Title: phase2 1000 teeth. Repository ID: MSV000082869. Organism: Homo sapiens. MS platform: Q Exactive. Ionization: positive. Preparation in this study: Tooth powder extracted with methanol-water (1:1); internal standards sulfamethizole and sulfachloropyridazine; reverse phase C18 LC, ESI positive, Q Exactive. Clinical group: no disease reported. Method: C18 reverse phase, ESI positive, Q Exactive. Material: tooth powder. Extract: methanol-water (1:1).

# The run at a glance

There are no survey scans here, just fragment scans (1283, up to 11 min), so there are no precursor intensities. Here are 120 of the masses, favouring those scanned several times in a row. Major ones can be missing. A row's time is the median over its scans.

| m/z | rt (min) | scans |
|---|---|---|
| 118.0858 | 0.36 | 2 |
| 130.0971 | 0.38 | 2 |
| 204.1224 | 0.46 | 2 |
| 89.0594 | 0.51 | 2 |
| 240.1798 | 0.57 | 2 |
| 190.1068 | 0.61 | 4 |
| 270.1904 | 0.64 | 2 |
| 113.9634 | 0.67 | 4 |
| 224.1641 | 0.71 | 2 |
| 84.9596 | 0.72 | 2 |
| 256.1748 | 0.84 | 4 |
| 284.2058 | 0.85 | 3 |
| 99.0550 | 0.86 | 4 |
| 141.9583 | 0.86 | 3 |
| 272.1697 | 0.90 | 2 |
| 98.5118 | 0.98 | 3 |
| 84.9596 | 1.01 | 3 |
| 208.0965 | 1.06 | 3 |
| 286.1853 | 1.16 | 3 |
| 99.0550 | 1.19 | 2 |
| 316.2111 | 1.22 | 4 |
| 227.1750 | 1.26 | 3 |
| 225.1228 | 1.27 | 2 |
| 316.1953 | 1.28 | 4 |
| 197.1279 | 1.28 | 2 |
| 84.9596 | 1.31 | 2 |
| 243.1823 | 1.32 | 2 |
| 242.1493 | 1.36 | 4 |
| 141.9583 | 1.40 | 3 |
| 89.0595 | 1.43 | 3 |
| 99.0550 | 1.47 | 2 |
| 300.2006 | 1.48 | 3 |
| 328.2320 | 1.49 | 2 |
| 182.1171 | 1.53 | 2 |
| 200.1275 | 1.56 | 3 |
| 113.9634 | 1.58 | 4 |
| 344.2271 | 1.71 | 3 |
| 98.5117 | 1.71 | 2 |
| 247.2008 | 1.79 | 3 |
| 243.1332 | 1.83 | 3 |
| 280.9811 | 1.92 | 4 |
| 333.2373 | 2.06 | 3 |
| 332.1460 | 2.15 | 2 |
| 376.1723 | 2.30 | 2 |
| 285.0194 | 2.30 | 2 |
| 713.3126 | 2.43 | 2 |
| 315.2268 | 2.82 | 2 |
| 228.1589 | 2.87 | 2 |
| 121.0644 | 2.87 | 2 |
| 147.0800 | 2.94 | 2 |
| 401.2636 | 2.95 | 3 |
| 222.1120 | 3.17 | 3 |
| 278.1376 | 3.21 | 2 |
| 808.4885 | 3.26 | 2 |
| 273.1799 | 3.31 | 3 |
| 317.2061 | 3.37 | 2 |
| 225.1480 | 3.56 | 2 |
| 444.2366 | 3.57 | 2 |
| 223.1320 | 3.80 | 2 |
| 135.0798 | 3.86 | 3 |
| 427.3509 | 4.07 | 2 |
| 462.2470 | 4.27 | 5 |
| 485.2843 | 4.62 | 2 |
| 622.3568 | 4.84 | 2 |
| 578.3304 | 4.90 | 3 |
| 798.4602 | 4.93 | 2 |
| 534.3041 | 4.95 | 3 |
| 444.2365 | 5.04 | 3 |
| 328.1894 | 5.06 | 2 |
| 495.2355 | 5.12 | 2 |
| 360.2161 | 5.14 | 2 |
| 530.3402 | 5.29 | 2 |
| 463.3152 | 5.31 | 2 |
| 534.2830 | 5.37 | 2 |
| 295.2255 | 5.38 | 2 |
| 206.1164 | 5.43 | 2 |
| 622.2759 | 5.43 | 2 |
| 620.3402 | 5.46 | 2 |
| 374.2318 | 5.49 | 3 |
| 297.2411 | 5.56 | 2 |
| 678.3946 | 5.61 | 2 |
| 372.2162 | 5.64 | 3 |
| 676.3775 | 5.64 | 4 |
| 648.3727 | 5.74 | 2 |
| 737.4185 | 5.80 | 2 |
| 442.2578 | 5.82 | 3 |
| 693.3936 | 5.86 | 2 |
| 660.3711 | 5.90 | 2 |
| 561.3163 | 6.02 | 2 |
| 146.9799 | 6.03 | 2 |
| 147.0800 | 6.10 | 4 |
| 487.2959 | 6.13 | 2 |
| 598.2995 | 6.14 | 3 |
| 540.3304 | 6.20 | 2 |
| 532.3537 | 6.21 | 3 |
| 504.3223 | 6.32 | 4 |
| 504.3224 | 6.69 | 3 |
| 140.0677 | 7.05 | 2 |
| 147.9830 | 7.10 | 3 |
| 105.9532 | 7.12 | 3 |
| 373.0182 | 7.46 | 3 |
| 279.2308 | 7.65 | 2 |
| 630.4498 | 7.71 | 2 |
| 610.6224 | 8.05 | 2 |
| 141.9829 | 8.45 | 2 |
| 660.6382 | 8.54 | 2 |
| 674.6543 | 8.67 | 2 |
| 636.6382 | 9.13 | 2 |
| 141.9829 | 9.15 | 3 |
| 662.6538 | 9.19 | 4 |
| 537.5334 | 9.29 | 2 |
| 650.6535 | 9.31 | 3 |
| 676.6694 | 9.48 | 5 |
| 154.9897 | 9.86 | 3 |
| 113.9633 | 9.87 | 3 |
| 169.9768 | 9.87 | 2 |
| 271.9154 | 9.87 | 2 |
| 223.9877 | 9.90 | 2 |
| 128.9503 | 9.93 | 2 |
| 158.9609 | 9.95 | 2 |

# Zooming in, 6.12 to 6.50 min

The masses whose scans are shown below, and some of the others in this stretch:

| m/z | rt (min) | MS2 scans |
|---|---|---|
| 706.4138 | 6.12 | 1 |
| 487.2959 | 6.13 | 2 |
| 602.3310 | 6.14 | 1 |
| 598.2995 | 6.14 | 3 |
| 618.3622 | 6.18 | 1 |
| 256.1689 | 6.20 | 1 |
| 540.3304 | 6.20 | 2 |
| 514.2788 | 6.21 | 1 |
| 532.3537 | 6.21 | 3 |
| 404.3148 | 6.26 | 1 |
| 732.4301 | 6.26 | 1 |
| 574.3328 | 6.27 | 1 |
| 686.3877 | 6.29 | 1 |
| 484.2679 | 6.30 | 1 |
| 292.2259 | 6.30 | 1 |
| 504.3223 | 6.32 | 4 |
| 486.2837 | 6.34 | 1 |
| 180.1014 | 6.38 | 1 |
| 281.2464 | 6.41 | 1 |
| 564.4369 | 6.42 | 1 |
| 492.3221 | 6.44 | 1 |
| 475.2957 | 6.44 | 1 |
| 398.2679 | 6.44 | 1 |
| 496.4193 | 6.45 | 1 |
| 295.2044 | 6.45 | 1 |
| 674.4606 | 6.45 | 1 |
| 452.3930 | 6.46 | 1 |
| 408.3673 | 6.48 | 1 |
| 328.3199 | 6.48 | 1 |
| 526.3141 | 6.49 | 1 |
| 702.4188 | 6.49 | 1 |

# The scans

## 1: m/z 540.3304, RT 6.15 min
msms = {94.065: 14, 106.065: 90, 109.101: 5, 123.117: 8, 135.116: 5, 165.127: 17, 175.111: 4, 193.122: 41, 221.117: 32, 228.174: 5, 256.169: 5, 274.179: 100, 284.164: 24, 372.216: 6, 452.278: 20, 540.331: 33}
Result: Candidate ion formulas, none certain: C32H46NO6+, score 0.83. Assuming C32H46NO6+: fragment formulas: 452.278 C28H38NO4+, 372.216 C22H30NO4+, 284.164 C18H22NO2+, 274.179 C17H24NO2+, 256.169 C17H22NO+, 228.174 C16H22N+, 221.117 C13H17O3+, 193.122 C12H17O2+, 175.111 C12H15O+, 165.127 C11H17O+, 135.116 C10H15+, 123.117 C9H15+, 109.101 C8H13+, 106.065 C7H8N+, 94.065 C6H8N+. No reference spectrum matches.

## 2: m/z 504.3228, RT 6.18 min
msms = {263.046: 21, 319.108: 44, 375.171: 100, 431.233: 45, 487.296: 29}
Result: [M+NH4]+ of C29H43O4P; best candidate, uncertain: CC(C)(C)c1cc2c(c(C(C)(C)C)c1)OP(=O)(O)Oc1c(cc(C(C)(C)C)cc1C(C)(C)C)C2. (p = 0.63).
Assigned peaks: 487.296 C29H44O4P+ (loss of NH3); 431.233 C25H36O4P+ (loss of C4H11N); 375.171 C21H28O4P+; 319.108 C17H20O4P+; 263.046 C13H12O4P+
Ranked candidates for C29H43O4P [M+NH4]+: 0.63 CC(C)(C)c1cc2c(c(C(C)(C)C)c1)OP(=O)(O)Oc1c(cc(C(C)(C)C)cc1C(C)(C)C)C2; 0.37 something else

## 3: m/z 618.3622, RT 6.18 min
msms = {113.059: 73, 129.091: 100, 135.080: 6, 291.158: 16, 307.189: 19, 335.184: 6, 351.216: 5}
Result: Likely formula C34H48O9 ([M+NH4]+, ion C34H52NO9+). (p = 0.97).
Assigned peaks: 351.216 C20H31O5+; 335.184 C19H27O5+; 307.189 C18H27O4+; 291.158 C17H23O4+; 135.080 C9H11O+; 129.091 C7H13O2+; 113.059 C6H9O2+

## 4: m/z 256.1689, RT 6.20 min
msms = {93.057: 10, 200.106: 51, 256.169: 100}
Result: Composition C17H22NO+; not identified further. (p = 0.98). Likely class: Benzene and substituted derivatives.
Assigned peaks: 256.169 C17H22NO+ (precursor); 200.106 C13H14NO+ (loss of C4H8); 93.057 C6H7N+•

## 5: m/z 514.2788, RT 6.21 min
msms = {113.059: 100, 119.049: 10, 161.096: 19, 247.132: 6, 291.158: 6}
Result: Likely formula C29H36O7 ([M+NH4]+, ion C29H40NO7+). (p = 0.97). Likely class: Benzene and substituted derivatives.
Assigned peaks: 291.158 C17H23O4+; 247.132 C15H19O3+; 161.096 C11H13O+; 119.049 C8H7O+; 113.059 C6H9O2+
Ranked candidates for C29H36O7 [M+NH4]+: 0.19 C=C(C)C(=O)OCCOCCOc1ccc(C(C)(C)c2ccc(OCCOC(=O)C(=C)C)cc2)cc1; 0.81 something else

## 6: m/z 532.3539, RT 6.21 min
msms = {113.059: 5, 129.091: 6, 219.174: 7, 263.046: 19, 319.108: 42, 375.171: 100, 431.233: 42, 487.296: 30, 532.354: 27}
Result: Losses from the precursor: C2H7N to 487.296. By mass alone: 129.091 C7H13O2+. Candidate ion formulas, none certain: C31H51NO4P+, score 0.22. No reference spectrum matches.

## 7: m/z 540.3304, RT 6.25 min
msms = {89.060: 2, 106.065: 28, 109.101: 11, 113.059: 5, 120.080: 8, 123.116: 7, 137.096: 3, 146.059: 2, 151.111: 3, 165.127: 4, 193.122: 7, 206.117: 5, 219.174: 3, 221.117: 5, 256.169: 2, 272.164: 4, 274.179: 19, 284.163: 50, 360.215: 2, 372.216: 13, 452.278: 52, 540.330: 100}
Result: Formula only (level 4): ion C32H46NO6+; adduct uncertain.
Assigned peaks: 540.330 C32H46NO6+ (precursor); 452.278 C28H38NO4+ (loss of C4H8O2); 372.216 C22H30NO4+; 360.215 C21H30NO4+; 284.163 C18H22NO2+; 274.179 C17H24NO2+; 272.164 C17H22NO2+; 256.169 C17H22NO+; 221.117 C13H17O3+; 219.174 C15H23O+; 206.117 C12H16NO2+; 193.122 C12H17O2+; 165.127 C11H17O+; 151.111 C10H15O+; 146.059 C9H8NO+; 137.096 C9H13O+; 123.116 C9H15+; 120.080 C8H10N+; 113.059 C6H9O2+; 109.101 C8H13+; 106.065 C7H8N+

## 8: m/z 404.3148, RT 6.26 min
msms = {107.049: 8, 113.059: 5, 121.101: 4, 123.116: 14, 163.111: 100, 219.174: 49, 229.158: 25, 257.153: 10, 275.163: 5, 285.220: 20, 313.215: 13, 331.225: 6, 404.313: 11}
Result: Likely formula C25H38O3 ([M+NH4]+, ion C25H42NO3+). (p = 0.75).
Assigned peaks: 404.313 C25H42NO3+ (precursor); 331.225 C21H31O3+ (loss of C4H11N); 285.220 C20H29O+; 275.163 C17H23O3+; 229.158 C16H21O+; 219.174 C15H23O+; 163.111 C11H15O+; 123.116 C9H15+; 121.101 C9H13+; 113.059 C6H9O2+; 107.049 C7H7O+

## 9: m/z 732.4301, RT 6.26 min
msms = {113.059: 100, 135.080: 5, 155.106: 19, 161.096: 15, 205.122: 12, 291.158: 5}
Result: Candidate ion formulas, none certain: C40H62NO11+, score 0.51. Assuming C40H62NO11+: peaks explained: 291.158 C17H23O4+, 205.122 C13H17O2+, 161.096 C11H13O+, 155.106 C9H15O2+, 135.080 C9H11O+, 113.059 C6H9O2+. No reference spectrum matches.

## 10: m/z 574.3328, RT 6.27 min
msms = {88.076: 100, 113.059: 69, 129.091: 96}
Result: Candidate ion formulas, none certain: C30H49NNaO8+, score 0.56. If right, neutral C30H49NO8, [M+Na]+. Assuming C30H49NNaO8+: assigned ions: 129.091 C7H13O2+, 113.059 C6H9O2+, 88.076 C4H10NO+. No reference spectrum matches.

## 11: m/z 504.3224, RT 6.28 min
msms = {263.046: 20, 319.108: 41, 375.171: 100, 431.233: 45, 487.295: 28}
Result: [M+NH4]+ of C29H43O4P; best candidate, uncertain: CC(C)(C)c1cc2c(c(C(C)(C)C)c1)OP(=O)(O)Oc1c(cc(C(C)(C)C)cc1C(C)(C)C)C2. (p = 0.63).
Assigned peaks: 487.295 C29H44O4P+ (loss of NH3); 431.233 C25H36O4P+ (loss of C4H11N); 375.171 C21H28O4P+; 319.108 C17H20O4P+; 263.046 C13H12O4P+
Ranked candidates for C29H43O4P [M+NH4]+: 0.63 CC(C)(C)c1cc2c(c(C(C)(C)C)c1)OP(=O)(O)Oc1c(cc(C(C)(C)C)cc1C(C)(C)C)C2; 0.37 something else

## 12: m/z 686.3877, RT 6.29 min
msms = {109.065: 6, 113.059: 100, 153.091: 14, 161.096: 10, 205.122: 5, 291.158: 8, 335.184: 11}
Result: Best ion formula, uncertain: C38H56NO10+. (p = 0.51).
Assigned peaks: 335.184 C19H27O5+; 291.158 C17H23O4+; 205.122 C13H17O2+; 161.096 C11H13O+; 153.091 C9H13O2+; 113.059 C6H9O2+; 109.065 C7H9O+

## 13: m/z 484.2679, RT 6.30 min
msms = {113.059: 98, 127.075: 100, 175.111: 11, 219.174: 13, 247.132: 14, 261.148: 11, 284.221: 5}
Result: Likely formula C28H34O6 ([M+NH4]+, ion C28H38NO6+). (p = 0.95).
Assigned peaks: 284.221 C16H30NO3+; 261.148 C16H21O3+; 247.132 C15H19O3+; 219.174 C15H23O+; 175.111 C12H15O+; 127.075 C7H11O2+; 113.059 C6H9O2+
Ranked candidates for C28H34O6 [M+NH4]+: 0.19 C=C(C)C(=O)OCCOc1ccc(C(C)(C)c2ccc(OCCOC(=O)C(C)=CC)cc2)cc1 (in silico); 0.81 something else

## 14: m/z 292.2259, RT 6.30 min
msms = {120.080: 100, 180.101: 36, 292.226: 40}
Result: Likely formula C18H29NO2 ([M+H]+, ion C18H30NO2+). (p = 0.97).
Assigned peaks: 292.226 C18H30NO2+ (precursor); 180.101 C10H14NO2+; 120.080 C8H10N+
Ranked candidates for C18H29NO2 [M+H]+: 0.29 octan-2-yl 3-(4-aminophenyl)butanoate, CCCCCCC(C)OC(=O)CC(C)c1ccc(N)cc1; 0.09 octan-2-yl 3-(4-methylanilino)propanoate, CCCCCCC(C)OC(=O)CCNc1ccc(C)cc1; 0.03 octyl 3-(4-aminophenyl)butanoate, CCCCCCCCOC(=O)CC(C)c1ccc(N)cc1; 0.59 something else

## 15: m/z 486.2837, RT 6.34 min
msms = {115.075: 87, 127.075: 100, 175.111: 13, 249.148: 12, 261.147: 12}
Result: Likely formula C28H36O6 ([M+NH4]+, ion C28H40NO6+). (p = 0.99).
Assigned peaks: 261.147 C16H21O3+; 249.148 C15H21O3+; 175.111 C12H15O+; 127.075 C7H11O2+; 115.075 C6H11O2+
Ranked candidates for C28H36O6 [M+NH4]+: 0.16 C=C(C)C(=O)OC(C)COc1ccc(C(C)(C)c2ccc(OCC(C)OC(=O)CC)cc2)cc1 (in silico); 0.84 something else

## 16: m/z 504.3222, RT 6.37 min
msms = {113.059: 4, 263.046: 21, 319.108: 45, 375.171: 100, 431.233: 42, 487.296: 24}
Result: [M+NH4]+ of C29H43O4P; best candidate, uncertain: CC(C)(C)c1cc2c(c(C(C)(C)C)c1)OP(=O)(O)Oc1c(cc(C(C)(C)C)cc1C(C)(C)C)C2. (p = 0.63).
Assigned peaks: 487.296 C29H44O4P+ (loss of NH3); 431.233 C25H36O4P+ (loss of C4H11N); 375.171 C21H28O4P+; 319.108 C17H20O4P+; 263.046 C13H12O4P+
Ranked candidates for C29H43O4P [M+NH4]+: 0.63 CC(C)(C)c1cc2c(c(C(C)(C)C)c1)OP(=O)(O)Oc1c(cc(C(C)(C)C)cc1C(C)(C)C)C2; 0.37 something else

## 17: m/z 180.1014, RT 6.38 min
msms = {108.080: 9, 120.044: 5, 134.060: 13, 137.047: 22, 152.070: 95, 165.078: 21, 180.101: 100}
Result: [M+H]+ of C10H13NO2; best candidate, uncertain: ethyl 4-(methylamino)benzoate, CCOC(=O)c1ccc(NC)cc1. (p = 0.54).
Assigned peaks: 180.101 C10H14NO2+ (precursor); 165.078 C9H11NO2+•; 152.070 C8H10NO2+ (loss of C2H4); 137.047 C7H7NO2+•; 134.060 C8H8NO+ (loss of C2H6O); 120.044 C7H6NO+ (loss of C3H8O); 108.080 C7H10N+ (loss of C3H4O2)
Ranked candidates for C10H13NO2 [M+H]+: 0.54 ethyl 4-(methylamino)benzoate, CCOC(=O)c1ccc(NC)cc1; 0.46 something else

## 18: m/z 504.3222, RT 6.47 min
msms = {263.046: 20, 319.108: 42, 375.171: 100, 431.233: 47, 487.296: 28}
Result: [M+NH4]+ of C29H43O4P; best candidate, uncertain: CC(C)(C)c1cc2c(c(C(C)(C)C)c1)OP(=O)(O)Oc1c(cc(C(C)(C)C)cc1C(C)(C)C)C2. (p = 0.63).
Assigned peaks: 487.296 C29H44O4P+ (loss of NH3); 431.233 C25H36O4P+ (loss of C4H11N); 375.171 C21H28O4P+; 319.108 C17H20O4P+; 263.046 C13H12O4P+
Ranked candidates for C29H43O4P [M+NH4]+: 0.63 CC(C)(C)c1cc2c(c(C(C)(C)C)c1)OP(=O)(O)Oc1c(cc(C(C)(C)C)cc1C(C)(C)C)C2; 0.37 something else

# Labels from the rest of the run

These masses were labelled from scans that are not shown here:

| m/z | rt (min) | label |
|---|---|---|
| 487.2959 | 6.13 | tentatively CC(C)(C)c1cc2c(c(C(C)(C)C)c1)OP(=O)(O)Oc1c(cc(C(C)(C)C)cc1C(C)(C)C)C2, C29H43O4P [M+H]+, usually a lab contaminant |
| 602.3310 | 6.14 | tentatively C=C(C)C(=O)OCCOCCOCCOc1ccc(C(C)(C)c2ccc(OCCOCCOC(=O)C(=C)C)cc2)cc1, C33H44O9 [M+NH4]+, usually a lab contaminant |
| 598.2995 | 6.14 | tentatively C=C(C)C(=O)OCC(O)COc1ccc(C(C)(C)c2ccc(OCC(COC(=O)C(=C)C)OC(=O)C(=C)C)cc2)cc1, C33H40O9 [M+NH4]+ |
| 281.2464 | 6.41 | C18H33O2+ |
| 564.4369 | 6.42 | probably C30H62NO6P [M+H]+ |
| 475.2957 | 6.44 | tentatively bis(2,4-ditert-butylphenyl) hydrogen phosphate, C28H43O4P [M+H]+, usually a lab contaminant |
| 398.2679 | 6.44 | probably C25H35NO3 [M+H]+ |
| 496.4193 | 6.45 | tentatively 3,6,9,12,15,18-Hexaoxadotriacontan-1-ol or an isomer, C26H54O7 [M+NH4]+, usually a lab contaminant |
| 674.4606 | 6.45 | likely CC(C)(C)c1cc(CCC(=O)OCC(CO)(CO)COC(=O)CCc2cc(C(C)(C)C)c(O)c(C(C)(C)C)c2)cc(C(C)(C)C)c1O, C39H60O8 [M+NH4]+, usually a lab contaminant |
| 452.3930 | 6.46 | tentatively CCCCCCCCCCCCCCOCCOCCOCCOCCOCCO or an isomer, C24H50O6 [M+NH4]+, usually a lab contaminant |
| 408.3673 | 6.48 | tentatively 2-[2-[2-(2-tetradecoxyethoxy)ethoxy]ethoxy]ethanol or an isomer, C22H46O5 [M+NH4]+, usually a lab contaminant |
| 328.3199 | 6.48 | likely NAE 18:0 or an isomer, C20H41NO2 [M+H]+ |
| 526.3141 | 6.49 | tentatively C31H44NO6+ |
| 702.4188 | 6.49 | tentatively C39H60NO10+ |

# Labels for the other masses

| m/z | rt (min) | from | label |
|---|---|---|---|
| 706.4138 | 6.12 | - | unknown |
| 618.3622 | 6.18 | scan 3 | probably C34H48O9 [M+NH4]+ |
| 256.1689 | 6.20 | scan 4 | C17H22NO+ |
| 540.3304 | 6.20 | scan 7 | C32H46NO6+ |
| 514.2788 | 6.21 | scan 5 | probably C29H36O7 [M+NH4]+ |
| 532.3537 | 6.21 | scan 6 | unknown |
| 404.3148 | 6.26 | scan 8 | probably C25H38O3 [M+NH4]+ |
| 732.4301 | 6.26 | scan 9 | unknown |
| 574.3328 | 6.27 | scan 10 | unknown |
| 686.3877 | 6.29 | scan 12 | tentatively C38H56NO10+ |
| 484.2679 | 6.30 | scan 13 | probably C28H34O6 [M+NH4]+ |
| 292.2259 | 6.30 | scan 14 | probably C18H29NO2 [M+H]+ |
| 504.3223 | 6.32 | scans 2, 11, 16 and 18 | tentatively CC(C)(C)c1cc2c(c(C(C)(C)C)c1)OP(=O)(O)Oc1c(cc(C(C)(C)C)cc1C(C)(C)C)C2, C29H43O4P [M+NH4]+, usually a lab contaminant |
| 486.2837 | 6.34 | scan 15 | probably C28H36O6 [M+NH4]+ |
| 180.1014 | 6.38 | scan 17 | tentatively ethyl 4-(methylamino)benzoate, C10H13NO2 [M+H]+ |
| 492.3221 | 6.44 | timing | probably [M+NH4]+ of the molecule that gives 475.2957 (C28H43O4P), usually a lab contaminant |
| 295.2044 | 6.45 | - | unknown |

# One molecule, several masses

- At 6.44 min, 2 masses probably come from one molecule, tentatively bis(2,4-ditert-butylphenyl) hydrogen phosphate (C28H43O4P), usually a lab contaminant: 475.2957 [M+H]+ and 492.3221 [M+NH4]+.